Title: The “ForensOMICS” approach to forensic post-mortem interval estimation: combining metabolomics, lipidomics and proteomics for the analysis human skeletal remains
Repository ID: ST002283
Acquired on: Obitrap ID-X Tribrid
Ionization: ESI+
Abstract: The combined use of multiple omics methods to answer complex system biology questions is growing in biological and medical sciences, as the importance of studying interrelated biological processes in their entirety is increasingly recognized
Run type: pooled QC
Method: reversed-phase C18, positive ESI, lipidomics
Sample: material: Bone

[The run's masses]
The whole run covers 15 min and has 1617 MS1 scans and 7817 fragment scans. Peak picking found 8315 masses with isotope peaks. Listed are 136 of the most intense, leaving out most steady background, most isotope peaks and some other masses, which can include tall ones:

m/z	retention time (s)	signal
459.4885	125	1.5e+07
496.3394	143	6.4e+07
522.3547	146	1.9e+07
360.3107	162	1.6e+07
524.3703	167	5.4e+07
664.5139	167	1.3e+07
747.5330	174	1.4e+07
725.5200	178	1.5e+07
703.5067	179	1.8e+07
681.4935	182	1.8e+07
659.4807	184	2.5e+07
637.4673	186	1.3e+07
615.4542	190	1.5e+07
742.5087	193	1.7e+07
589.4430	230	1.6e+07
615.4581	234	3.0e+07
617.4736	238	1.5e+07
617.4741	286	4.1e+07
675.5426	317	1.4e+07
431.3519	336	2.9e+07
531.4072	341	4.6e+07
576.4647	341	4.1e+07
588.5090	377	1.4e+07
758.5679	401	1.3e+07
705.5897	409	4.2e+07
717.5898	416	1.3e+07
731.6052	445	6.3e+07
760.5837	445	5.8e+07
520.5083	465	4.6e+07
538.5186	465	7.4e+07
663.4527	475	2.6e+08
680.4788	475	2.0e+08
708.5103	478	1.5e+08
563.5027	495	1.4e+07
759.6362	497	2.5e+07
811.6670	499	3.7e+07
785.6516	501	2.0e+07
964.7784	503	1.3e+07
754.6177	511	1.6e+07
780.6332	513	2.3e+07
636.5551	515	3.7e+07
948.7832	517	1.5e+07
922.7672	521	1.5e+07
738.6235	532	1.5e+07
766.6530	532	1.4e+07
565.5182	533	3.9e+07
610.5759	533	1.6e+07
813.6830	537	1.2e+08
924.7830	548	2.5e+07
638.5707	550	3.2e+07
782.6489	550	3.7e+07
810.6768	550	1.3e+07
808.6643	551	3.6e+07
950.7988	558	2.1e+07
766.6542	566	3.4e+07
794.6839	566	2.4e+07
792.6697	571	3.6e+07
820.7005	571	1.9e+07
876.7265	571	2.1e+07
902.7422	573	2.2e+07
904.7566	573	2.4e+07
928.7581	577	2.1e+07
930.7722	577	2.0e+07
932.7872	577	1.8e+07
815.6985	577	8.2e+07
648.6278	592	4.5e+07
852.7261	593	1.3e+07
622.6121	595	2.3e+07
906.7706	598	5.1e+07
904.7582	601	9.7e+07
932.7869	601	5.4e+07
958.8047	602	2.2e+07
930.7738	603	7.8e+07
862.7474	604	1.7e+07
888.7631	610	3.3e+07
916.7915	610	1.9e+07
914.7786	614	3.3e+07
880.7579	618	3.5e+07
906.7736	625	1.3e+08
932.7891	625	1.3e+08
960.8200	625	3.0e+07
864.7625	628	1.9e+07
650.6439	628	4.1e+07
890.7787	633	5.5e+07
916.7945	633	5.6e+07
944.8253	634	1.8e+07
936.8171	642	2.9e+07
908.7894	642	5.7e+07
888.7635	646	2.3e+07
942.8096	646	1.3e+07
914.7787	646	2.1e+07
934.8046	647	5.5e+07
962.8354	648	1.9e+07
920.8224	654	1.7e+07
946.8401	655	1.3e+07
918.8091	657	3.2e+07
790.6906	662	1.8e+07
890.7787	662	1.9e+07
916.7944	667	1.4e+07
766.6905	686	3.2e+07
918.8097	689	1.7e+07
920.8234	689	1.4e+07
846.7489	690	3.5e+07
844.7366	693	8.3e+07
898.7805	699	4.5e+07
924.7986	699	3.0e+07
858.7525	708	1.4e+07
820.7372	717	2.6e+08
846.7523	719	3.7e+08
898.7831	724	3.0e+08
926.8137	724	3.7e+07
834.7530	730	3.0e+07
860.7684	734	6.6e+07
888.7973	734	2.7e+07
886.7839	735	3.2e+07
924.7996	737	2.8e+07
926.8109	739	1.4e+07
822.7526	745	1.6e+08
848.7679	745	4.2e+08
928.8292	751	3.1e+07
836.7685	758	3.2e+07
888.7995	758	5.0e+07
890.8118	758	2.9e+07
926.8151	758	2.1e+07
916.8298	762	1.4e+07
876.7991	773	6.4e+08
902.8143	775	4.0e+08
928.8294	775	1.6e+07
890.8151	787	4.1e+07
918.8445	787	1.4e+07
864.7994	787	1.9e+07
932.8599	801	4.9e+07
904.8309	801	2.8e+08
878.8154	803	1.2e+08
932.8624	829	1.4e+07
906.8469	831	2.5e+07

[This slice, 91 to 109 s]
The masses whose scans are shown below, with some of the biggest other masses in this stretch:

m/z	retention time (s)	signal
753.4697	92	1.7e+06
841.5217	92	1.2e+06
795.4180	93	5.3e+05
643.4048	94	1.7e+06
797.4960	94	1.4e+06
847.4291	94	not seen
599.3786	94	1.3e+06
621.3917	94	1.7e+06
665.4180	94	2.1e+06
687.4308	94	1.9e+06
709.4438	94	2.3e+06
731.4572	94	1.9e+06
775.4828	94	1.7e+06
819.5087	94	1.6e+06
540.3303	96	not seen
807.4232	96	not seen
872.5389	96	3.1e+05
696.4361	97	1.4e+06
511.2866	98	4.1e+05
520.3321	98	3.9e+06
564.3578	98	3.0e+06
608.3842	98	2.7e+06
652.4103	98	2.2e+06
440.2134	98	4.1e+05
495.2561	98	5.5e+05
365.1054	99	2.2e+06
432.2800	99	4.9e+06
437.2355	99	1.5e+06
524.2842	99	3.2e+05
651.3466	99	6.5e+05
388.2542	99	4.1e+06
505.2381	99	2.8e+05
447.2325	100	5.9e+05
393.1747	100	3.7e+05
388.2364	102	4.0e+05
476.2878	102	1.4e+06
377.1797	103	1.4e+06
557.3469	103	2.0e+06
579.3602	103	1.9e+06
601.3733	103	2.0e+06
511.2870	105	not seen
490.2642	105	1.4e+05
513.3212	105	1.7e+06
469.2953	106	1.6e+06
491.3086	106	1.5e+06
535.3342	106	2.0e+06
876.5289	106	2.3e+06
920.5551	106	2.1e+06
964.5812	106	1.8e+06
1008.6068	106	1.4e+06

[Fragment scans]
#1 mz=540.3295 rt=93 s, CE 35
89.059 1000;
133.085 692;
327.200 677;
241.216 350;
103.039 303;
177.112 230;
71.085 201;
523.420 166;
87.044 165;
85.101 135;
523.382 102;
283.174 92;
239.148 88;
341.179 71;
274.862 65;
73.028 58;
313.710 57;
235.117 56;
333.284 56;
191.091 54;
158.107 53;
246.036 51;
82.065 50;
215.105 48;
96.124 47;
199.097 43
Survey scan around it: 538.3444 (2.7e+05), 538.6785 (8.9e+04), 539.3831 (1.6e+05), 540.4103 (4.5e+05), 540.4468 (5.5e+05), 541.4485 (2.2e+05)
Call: Fragments with one fitting formula: 133.085 C6H13O3+, 103.039 C4H7O3+, 89.059 C4H9O2+, 87.044 C4H7O2+, 85.101 C6H13+, 73.028 C3H5O2+, 71.085 C5H11+. Possible markers: 133.085 (polyethylene glycol unit), 89.059 (polyethylene glycol unit). Tentative formulas, best first: C25H51NO9P+, score 0.46. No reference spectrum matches.

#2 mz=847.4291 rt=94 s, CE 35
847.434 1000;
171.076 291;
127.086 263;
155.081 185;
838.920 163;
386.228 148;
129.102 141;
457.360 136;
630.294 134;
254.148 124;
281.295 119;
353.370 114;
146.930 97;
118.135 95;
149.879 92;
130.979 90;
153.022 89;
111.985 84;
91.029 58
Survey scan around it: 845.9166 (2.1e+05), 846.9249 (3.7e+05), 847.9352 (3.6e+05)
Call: Fragments with one fitting formula: 171.076 C7H11N2O3+, 155.081 C7H11N2O2+, 129.102 C6H13N2O+, 127.086 C6H11N2O+, 91.029 C5H3N2+. Formula: undetermined. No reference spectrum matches.

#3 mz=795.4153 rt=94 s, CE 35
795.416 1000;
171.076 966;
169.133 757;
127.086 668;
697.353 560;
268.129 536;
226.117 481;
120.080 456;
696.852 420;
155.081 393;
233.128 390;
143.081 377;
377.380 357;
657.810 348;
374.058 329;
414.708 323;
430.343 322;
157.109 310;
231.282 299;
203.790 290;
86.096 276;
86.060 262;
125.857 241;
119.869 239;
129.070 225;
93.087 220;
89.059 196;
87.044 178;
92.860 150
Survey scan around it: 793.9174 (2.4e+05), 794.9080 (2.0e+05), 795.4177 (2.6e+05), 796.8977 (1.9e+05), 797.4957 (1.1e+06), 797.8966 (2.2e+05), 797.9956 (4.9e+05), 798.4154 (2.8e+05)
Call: Fragments with one fitting formula: 171.076 C7H11N2O3+, 169.133 C9H17N2O+, 155.081 C7H11N2O2+, 143.081 C6H11N2O2+, 127.086 C6H11N2O+, 120.080 C8H10N+, 89.059 C4H9O2+, 87.044 C4H7O2+, 86.096 C5H12N+, 86.060 C4H8NO+. Possible markers: 120.080 (phenylalanine immonium), 89.059 (polyethylene glycol unit), 86.096 (leucine or isoleucine immonium). Formula: undetermined. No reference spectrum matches.

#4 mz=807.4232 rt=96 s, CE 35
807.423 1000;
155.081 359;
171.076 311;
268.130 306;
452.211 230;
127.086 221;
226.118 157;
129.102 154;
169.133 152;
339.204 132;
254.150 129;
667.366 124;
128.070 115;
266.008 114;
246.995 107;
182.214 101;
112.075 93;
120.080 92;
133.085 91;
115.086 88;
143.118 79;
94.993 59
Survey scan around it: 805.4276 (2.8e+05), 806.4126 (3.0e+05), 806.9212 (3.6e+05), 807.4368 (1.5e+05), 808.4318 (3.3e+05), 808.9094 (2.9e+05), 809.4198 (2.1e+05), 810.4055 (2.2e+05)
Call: Fragments with one fitting formula: 171.076 C7H11N2O3+, 169.133 C9H17N2O+, 155.081 C7H11N2O2+, 129.102 C6H13N2O+, 128.070 C6H10NO2+, 127.086 C6H11N2O+, 120.080 C8H10N+, 115.086 C5H11N2O+, 112.075 C6H10NO+. Possible markers: 120.080 (phenylalanine immonium). Formula: undetermined. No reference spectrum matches.

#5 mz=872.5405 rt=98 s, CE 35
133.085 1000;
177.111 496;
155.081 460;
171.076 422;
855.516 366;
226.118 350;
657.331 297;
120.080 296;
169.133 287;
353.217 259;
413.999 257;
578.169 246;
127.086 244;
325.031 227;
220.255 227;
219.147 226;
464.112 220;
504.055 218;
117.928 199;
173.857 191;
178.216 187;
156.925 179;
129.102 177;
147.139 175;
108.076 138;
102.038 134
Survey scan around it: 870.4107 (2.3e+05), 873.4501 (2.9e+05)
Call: Fragments with one fitting formula: 171.076 C7H11N2O3+, 169.133 C9H17N2O+, 155.081 C7H11N2O2+, 133.085 C6H13O3+, 129.102 C6H13N2O+, 127.086 C6H11N2O+, 120.080 C8H10N+. Possible markers: 133.085 (polyethylene glycol unit), 120.080 (phenylalanine immonium). Formula: undetermined. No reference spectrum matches.

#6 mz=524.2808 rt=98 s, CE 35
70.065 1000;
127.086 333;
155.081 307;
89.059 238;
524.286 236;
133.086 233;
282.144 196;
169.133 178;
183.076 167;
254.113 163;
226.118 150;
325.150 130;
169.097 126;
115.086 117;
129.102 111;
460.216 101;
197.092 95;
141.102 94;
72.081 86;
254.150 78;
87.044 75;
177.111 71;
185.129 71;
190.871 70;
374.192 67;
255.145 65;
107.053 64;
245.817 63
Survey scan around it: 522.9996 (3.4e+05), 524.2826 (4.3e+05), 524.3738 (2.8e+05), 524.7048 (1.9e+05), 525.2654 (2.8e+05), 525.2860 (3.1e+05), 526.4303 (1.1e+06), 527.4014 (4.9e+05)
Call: Fragments with one fitting formula: 169.133 C9H17N2O+, 169.097 C8H13N2O2+, 155.081 C7H11N2O2+, 141.102 C7H13N2O+, 133.086 C6H13O3+, 129.102 C6H13N2O+, 127.086 C6H11N2O+, 115.086 C5H11N2O+, 89.059 C4H9O2+, 87.044 C4H7O2+, 72.081 C4H10N+, 70.065 C4H8N+. Possible markers: 133.086 (polyethylene glycol unit), 89.059 (polyethylene glycol unit), 70.065 (proline immonium). Formula: undetermined. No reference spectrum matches. The spectrum may be mixed.

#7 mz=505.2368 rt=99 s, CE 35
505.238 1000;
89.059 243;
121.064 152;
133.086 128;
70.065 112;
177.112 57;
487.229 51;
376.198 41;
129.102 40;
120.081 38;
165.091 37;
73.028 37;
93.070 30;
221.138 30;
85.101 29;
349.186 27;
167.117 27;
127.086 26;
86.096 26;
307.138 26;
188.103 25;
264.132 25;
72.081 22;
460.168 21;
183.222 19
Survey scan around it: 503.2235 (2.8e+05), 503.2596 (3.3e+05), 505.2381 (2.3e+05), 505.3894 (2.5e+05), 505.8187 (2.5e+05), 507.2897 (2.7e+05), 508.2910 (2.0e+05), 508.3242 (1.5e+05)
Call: Fragments with one fitting formula: 167.117 C9H15N2O+, 133.086 C6H13O3+, 129.102 C6H13N2O+, 127.086 C6H11N2O+, 121.064 C8H9O+, 120.081 C8H10N+, 93.070 C7H9+, 89.059 C4H9O2+, 86.096 C5H12N+, 85.101 C6H13+, 73.028 C3H5O2+, 72.081 C4H10N+, 70.065 C4H8N+. Possible markers: 133.086 (polyethylene glycol unit), 120.081 (phenylalanine immonium), 89.059 (polyethylene glycol unit). Formula: undetermined. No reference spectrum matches. The spectrum may be mixed.

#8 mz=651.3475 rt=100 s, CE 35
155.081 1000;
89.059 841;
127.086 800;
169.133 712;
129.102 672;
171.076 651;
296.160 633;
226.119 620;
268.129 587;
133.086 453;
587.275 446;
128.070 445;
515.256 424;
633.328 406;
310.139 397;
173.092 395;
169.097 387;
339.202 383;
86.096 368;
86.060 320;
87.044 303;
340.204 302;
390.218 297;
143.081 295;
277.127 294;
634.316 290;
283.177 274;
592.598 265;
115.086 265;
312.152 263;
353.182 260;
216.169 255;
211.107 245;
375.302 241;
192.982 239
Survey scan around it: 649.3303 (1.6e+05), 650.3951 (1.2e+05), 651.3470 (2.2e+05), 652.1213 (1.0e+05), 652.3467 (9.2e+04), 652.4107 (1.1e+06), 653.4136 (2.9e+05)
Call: Fragments with one fitting formula: 173.092 C7H13N2O3+, 171.076 C7H11N2O3+, 169.133 C9H17N2O+, 169.097 C8H13N2O2+, 155.081 C7H11N2O2+, 143.081 C6H11N2O2+, 133.086 C6H13O3+, 129.102 C6H13N2O+, 128.070 C6H10NO2+, 127.086 C6H11N2O+, 115.086 C5H11N2O+, 89.059 C4H9O2+, 87.044 C4H7O2+, 86.096 C5H12N+, 86.060 C4H8NO+. Possible markers: 133.086 (polyethylene glycol unit), 89.059 (polyethylene glycol unit), 86.096 (leucine or isoleucine immonium). Tentative formulas, best first: C33H51N2O11+, score 0.31. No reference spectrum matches.

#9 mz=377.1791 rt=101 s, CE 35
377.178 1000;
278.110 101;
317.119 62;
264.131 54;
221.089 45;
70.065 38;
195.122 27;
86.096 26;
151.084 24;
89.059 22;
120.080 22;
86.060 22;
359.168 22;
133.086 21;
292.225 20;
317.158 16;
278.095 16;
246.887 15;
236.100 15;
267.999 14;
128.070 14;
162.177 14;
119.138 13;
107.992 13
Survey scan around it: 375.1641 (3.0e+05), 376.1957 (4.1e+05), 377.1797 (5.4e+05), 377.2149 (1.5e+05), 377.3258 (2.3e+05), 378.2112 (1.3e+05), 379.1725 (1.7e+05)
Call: Ion formula probably C16H26N4NaO5+.
Fragment ions: m/z 377.178 precursor | m/z 359.168 C16H24N4NaO4+ loss of H2O | m/z 317.158 C14H22N4NaO3+ loss of C2H4O2 | m/z 278.110 C11H17N3NaO4+ loss of C5H9NO | m/z 264.131 C11H19N3NaO3+ | m/z 236.100 C9H15N3NaO3+ | m/z 221.089 C9H14N2NaO3+ | m/z 195.122 C8H19O5+ | m/z 151.084 C6H12N2NaO+ | m/z 133.086 C6H13O3+ | m/z 128.070 C6H10NO2+ | m/z 120.080 C8H10N+ | m/z 107.992 CH2NO5+ | m/z 89.059 C4H9O2+ | m/z 86.096 C5H12N+ | m/z 86.060 C4H8NO+ | m/z 70.065 C4H8N+

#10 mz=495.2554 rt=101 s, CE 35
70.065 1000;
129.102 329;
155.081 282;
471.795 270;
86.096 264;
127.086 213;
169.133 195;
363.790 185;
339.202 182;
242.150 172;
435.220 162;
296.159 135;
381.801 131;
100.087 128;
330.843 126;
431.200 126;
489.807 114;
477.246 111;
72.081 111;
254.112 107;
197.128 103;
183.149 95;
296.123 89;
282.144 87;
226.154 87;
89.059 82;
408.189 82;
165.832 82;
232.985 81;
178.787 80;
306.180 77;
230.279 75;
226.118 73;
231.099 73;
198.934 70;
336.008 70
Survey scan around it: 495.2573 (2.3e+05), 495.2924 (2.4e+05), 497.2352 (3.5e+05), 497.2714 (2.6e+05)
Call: Fragments with one fitting formula: 169.133 C9H17N2O+, 155.081 C7H11N2O2+, 129.102 C6H13N2O+, 127.086 C6H11N2O+, 100.087 C4H10N3+, 89.059 C4H9O2+, 86.096 C5H12N+, 72.081 C4H10N+, 70.065 C4H8N+. Possible markers: 86.096 (leucine or isoleucine immonium), 70.065 (proline immonium). Tentative formulas, best first: C22H35N6O7+, score 0.10. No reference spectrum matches. The spectrum may be mixed.

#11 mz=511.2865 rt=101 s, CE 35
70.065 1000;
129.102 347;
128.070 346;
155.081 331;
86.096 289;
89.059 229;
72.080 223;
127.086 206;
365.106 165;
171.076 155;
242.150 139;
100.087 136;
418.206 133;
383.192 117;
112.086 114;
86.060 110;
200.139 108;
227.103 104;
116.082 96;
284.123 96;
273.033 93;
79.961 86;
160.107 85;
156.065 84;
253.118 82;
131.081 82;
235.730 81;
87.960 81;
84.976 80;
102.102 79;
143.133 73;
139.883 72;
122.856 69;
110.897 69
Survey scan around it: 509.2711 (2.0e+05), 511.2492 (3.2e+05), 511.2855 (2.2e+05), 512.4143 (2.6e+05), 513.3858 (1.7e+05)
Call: Fragments with one fitting formula: 171.076 C7H11N2O3+, 160.107 C6H14N3O2+, 156.065 C7H10NO3+, 155.081 C7H11N2O2+, 131.081 C5H11N2O2+, 129.102 C6H13N2O+, 128.070 C6H10NO2+, 127.086 C6H11N2O+, 112.086 C5H10N3+, 102.102 C4H12N3+, 100.087 C4H10N3+, 89.059 C4H9O2+, 86.096 C5H12N+, 86.060 C4H8NO+, 72.080 C4H10N+, 70.065 C4H8N+. Possible markers: 89.059 (polyethylene glycol unit), 86.096 (leucine or isoleucine immonium), 70.065 (proline immonium). Tentative formulas, best first: C23H39N6O7+, score 0.19. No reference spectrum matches. The spectrum may be mixed.

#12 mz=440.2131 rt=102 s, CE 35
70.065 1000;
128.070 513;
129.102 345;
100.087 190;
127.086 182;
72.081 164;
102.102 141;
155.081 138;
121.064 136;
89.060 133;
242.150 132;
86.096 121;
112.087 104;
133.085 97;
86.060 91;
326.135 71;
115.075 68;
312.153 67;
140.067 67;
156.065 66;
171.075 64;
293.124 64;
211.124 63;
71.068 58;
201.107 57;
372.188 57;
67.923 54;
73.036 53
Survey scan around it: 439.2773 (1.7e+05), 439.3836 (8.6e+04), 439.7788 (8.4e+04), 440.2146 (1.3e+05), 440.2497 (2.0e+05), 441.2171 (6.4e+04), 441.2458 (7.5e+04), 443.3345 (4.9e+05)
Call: Fragments with one fitting formula: 171.075 C7H11N2O3+, 156.065 C7H10NO3+, 155.081 C7H11N2O2+, 133.085 C6H13O3+, 129.102 C6H13N2O+, 128.070 C6H10NO2+, 127.086 C6H11N2O+, 121.064 C8H9O+, 115.075 C6H11O2+, 112.087 C5H10N3+, 102.102 C4H12N3+, 100.087 C4H10N3+, 89.060 C4H9O2+, 86.096 C5H12N+, 86.060 C4H8NO+, 72.081 C4H10N+, 70.065 C4H8N+. Possible markers: 70.065 (proline immonium). Formula: undetermined. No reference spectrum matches. The spectrum may be mixed.

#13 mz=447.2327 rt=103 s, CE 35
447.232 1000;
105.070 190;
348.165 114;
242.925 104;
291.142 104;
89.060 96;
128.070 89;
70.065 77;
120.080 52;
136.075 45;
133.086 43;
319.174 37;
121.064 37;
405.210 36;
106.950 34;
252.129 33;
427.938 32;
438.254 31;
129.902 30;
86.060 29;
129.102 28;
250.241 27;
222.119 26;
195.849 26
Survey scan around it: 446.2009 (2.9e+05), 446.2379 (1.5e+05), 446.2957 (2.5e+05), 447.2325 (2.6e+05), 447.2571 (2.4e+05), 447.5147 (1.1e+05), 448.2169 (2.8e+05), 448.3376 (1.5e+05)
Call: Fragments with one fitting formula: 136.075 C8H10NO+, 133.086 C6H13O3+, 129.102 C6H13N2O+, 128.070 C6H10NO2+, 121.064 C8H9O+, 120.080 C8H10N+, 105.070 C8H9+, 89.060 C4H9O2+, 86.060 C4H8NO+, 70.065 C4H8N+. Possible markers: 136.075 (tyrosine immonium), 133.086 (polyethylene glycol unit), 120.080 (phenylalanine immonium). Formula: undetermined. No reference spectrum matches. The spectrum may be mixed.

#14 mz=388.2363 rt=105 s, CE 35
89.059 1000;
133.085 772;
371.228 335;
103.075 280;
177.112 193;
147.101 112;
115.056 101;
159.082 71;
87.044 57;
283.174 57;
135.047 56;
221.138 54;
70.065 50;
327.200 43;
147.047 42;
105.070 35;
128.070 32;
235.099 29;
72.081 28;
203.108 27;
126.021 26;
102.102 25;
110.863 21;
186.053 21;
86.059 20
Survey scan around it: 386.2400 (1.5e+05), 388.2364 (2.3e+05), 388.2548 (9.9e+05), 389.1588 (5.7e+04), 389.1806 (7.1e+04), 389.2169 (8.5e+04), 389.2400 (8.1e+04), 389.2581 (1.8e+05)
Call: Fragments with one fitting formula: 147.101 C7H15O3+, 133.085 C6H13O3+, 103.075 C5H11O2+, 89.059 C4H9O2+, 87.044 C4H7O2+, 70.065 C4H8N+. Possible markers: 133.085 (polyethylene glycol unit), 89.059 (polyethylene glycol unit). Formula: undetermined. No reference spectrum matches. The spectrum may be mixed.

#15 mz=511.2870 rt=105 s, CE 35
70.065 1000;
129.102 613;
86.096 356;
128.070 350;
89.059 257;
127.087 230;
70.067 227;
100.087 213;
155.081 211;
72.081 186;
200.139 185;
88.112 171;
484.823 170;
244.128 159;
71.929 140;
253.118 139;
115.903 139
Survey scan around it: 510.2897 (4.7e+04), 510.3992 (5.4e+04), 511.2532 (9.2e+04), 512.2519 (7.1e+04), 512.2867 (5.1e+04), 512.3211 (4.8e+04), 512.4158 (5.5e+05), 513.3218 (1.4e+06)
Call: Fragments with one fitting formula: 155.081 C7H11N2O2+, 129.102 C6H13N2O+, 128.070 C6H10NO2+, 127.087 C6H11N2O+, 100.087 C4H10N3+, 89.059 C4H9O2+, 88.112 C5H14N+, 86.096 C5H12N+, 72.081 C4H10N+, 70.065 C4H8N+. Possible markers: 89.059 (polyethylene glycol unit), 86.096 (leucine or isoleucine immonium), 70.065 (proline immonium). Tentative formulas, best first: C23H39N6O7+, score 0.11. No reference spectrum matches.

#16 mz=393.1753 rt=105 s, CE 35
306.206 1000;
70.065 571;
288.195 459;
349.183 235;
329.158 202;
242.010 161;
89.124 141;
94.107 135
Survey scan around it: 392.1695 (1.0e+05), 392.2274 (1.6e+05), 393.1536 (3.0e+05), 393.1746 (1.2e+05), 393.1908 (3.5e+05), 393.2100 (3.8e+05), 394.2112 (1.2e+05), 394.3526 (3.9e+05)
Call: Ion formula probably C18H25N4O6+. A better scan would help confirm this. The spectrum may be mixed.

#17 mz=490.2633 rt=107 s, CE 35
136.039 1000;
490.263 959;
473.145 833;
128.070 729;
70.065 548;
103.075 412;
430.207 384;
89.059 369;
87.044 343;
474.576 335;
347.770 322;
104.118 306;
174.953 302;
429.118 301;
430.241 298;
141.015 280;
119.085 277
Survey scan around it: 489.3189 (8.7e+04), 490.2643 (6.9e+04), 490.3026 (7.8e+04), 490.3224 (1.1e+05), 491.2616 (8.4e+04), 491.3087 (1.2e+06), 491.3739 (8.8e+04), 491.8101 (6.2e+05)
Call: Ion formula probably C24H36N5O6+. A better scan would help confirm this. The spectrum may be mixed.
Fragment ions: m/z 490.263 precursor | m/z 430.207 C21H28N5O5+ loss of C3H8O | m/z 141.015 C4H3N3O3+• | m/z 136.039 C7H6NO2+ | m/z 128.070 C6H10NO2+ | m/z 119.085 C9H11+ | m/z 104.118 C4H14N3+ | m/z 103.075 C5H11O2+ | m/z 87.044 C4H7O2+ | m/z 70.065 C4H8N+

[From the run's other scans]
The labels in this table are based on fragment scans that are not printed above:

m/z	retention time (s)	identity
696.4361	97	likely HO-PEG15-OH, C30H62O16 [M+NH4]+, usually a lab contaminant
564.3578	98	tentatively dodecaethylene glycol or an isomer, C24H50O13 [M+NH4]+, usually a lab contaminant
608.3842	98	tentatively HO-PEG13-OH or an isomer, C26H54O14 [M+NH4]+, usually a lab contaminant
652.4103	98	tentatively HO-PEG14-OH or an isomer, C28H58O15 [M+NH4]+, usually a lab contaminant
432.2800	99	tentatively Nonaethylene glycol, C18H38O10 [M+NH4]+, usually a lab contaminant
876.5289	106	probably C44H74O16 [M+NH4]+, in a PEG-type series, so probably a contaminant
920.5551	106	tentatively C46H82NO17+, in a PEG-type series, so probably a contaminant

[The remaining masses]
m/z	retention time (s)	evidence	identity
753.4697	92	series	probably a PEG-type polymer or detergent, one of a series 44.026 Da apart in neutral mass
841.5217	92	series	probably a PEG-type polymer or detergent, one of a series 44.026 Da apart in neutral mass
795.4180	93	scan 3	unknown
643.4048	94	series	probably a PEG-type polymer or detergent, one of a series 44.026 Da apart in neutral mass
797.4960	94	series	probably a PEG-type polymer or detergent, one of a series 44.026 Da apart in neutral mass
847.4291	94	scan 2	unknown
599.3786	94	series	probably a PEG-type polymer or detergent, one of a series 44.026 Da apart in neutral mass
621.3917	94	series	probably a PEG-type polymer or detergent, one of a series 44.026 Da apart in neutral mass
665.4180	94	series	probably a PEG-type polymer or detergent, one of a series 44.026 Da apart in neutral mass
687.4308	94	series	probably a PEG-type polymer or detergent, one of a series 44.026 Da apart in neutral mass
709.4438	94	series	probably a PEG-type polymer or detergent, one of a series 44.026 Da apart in neutral mass
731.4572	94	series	probably a PEG-type polymer or detergent, one of a series 44.026 Da apart in neutral mass
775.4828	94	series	probably a PEG-type polymer or detergent, one of a series 44.026 Da apart in neutral mass
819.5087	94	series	probably a PEG-type polymer or detergent, one of a series 44.026 Da apart in neutral mass
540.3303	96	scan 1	unknown
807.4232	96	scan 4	unknown
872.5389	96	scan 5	unknown
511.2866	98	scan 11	unknown
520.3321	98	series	probably a PEG-type polymer or detergent, one of a series 44.026 Da apart in neutral mass
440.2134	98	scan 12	unknown
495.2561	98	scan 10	unknown
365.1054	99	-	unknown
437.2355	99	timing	probably [M+Na]+ of the molecule that gives 432.2800 (tentatively Nonaethylene glycol), usually a lab contaminant
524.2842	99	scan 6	unknown
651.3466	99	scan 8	unknown
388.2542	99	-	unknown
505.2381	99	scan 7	unknown
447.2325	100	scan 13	unknown
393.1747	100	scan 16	tentatively C18H25N4O6+ (the spectrum may be mixed)
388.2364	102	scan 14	unknown
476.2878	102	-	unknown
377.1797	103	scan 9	tentatively C16H26N4NaO5+
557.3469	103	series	probably a PEG-type polymer or detergent, one of a series 44.026 Da apart in neutral mass
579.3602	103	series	probably a PEG-type polymer or detergent, one of a series 44.026 Da apart in neutral mass
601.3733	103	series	probably a PEG-type polymer or detergent, one of a series 44.026 Da apart in neutral mass
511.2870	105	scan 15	unknown
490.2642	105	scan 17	tentatively C24H36N5O6+ (the spectrum may be mixed)
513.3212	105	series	probably a PEG-type polymer or detergent, one of a series 44.026 Da apart in neutral mass
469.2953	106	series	probably a PEG-type polymer or detergent, one of a series 44.026 Da apart in neutral mass
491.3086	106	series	probably a PEG-type polymer or detergent, one of a series 44.026 Da apart in neutral mass
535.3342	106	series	probably a PEG-type polymer or detergent, one of a series 44.026 Da apart in neutral mass
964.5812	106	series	probably a PEG-type polymer or detergent, one of a series 44.026 Da apart in neutral mass
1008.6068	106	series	probably a PEG-type polymer or detergent, one of a series 44.026 Da apart in neutral mass

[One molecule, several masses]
- At 99 s, 2 masses probably come from one molecule, tentatively Nonaethylene glycol (C18H38O10), usually a lab contaminant: 432.2800 [M+NH4]+ and 437.2355 [M+Na]+.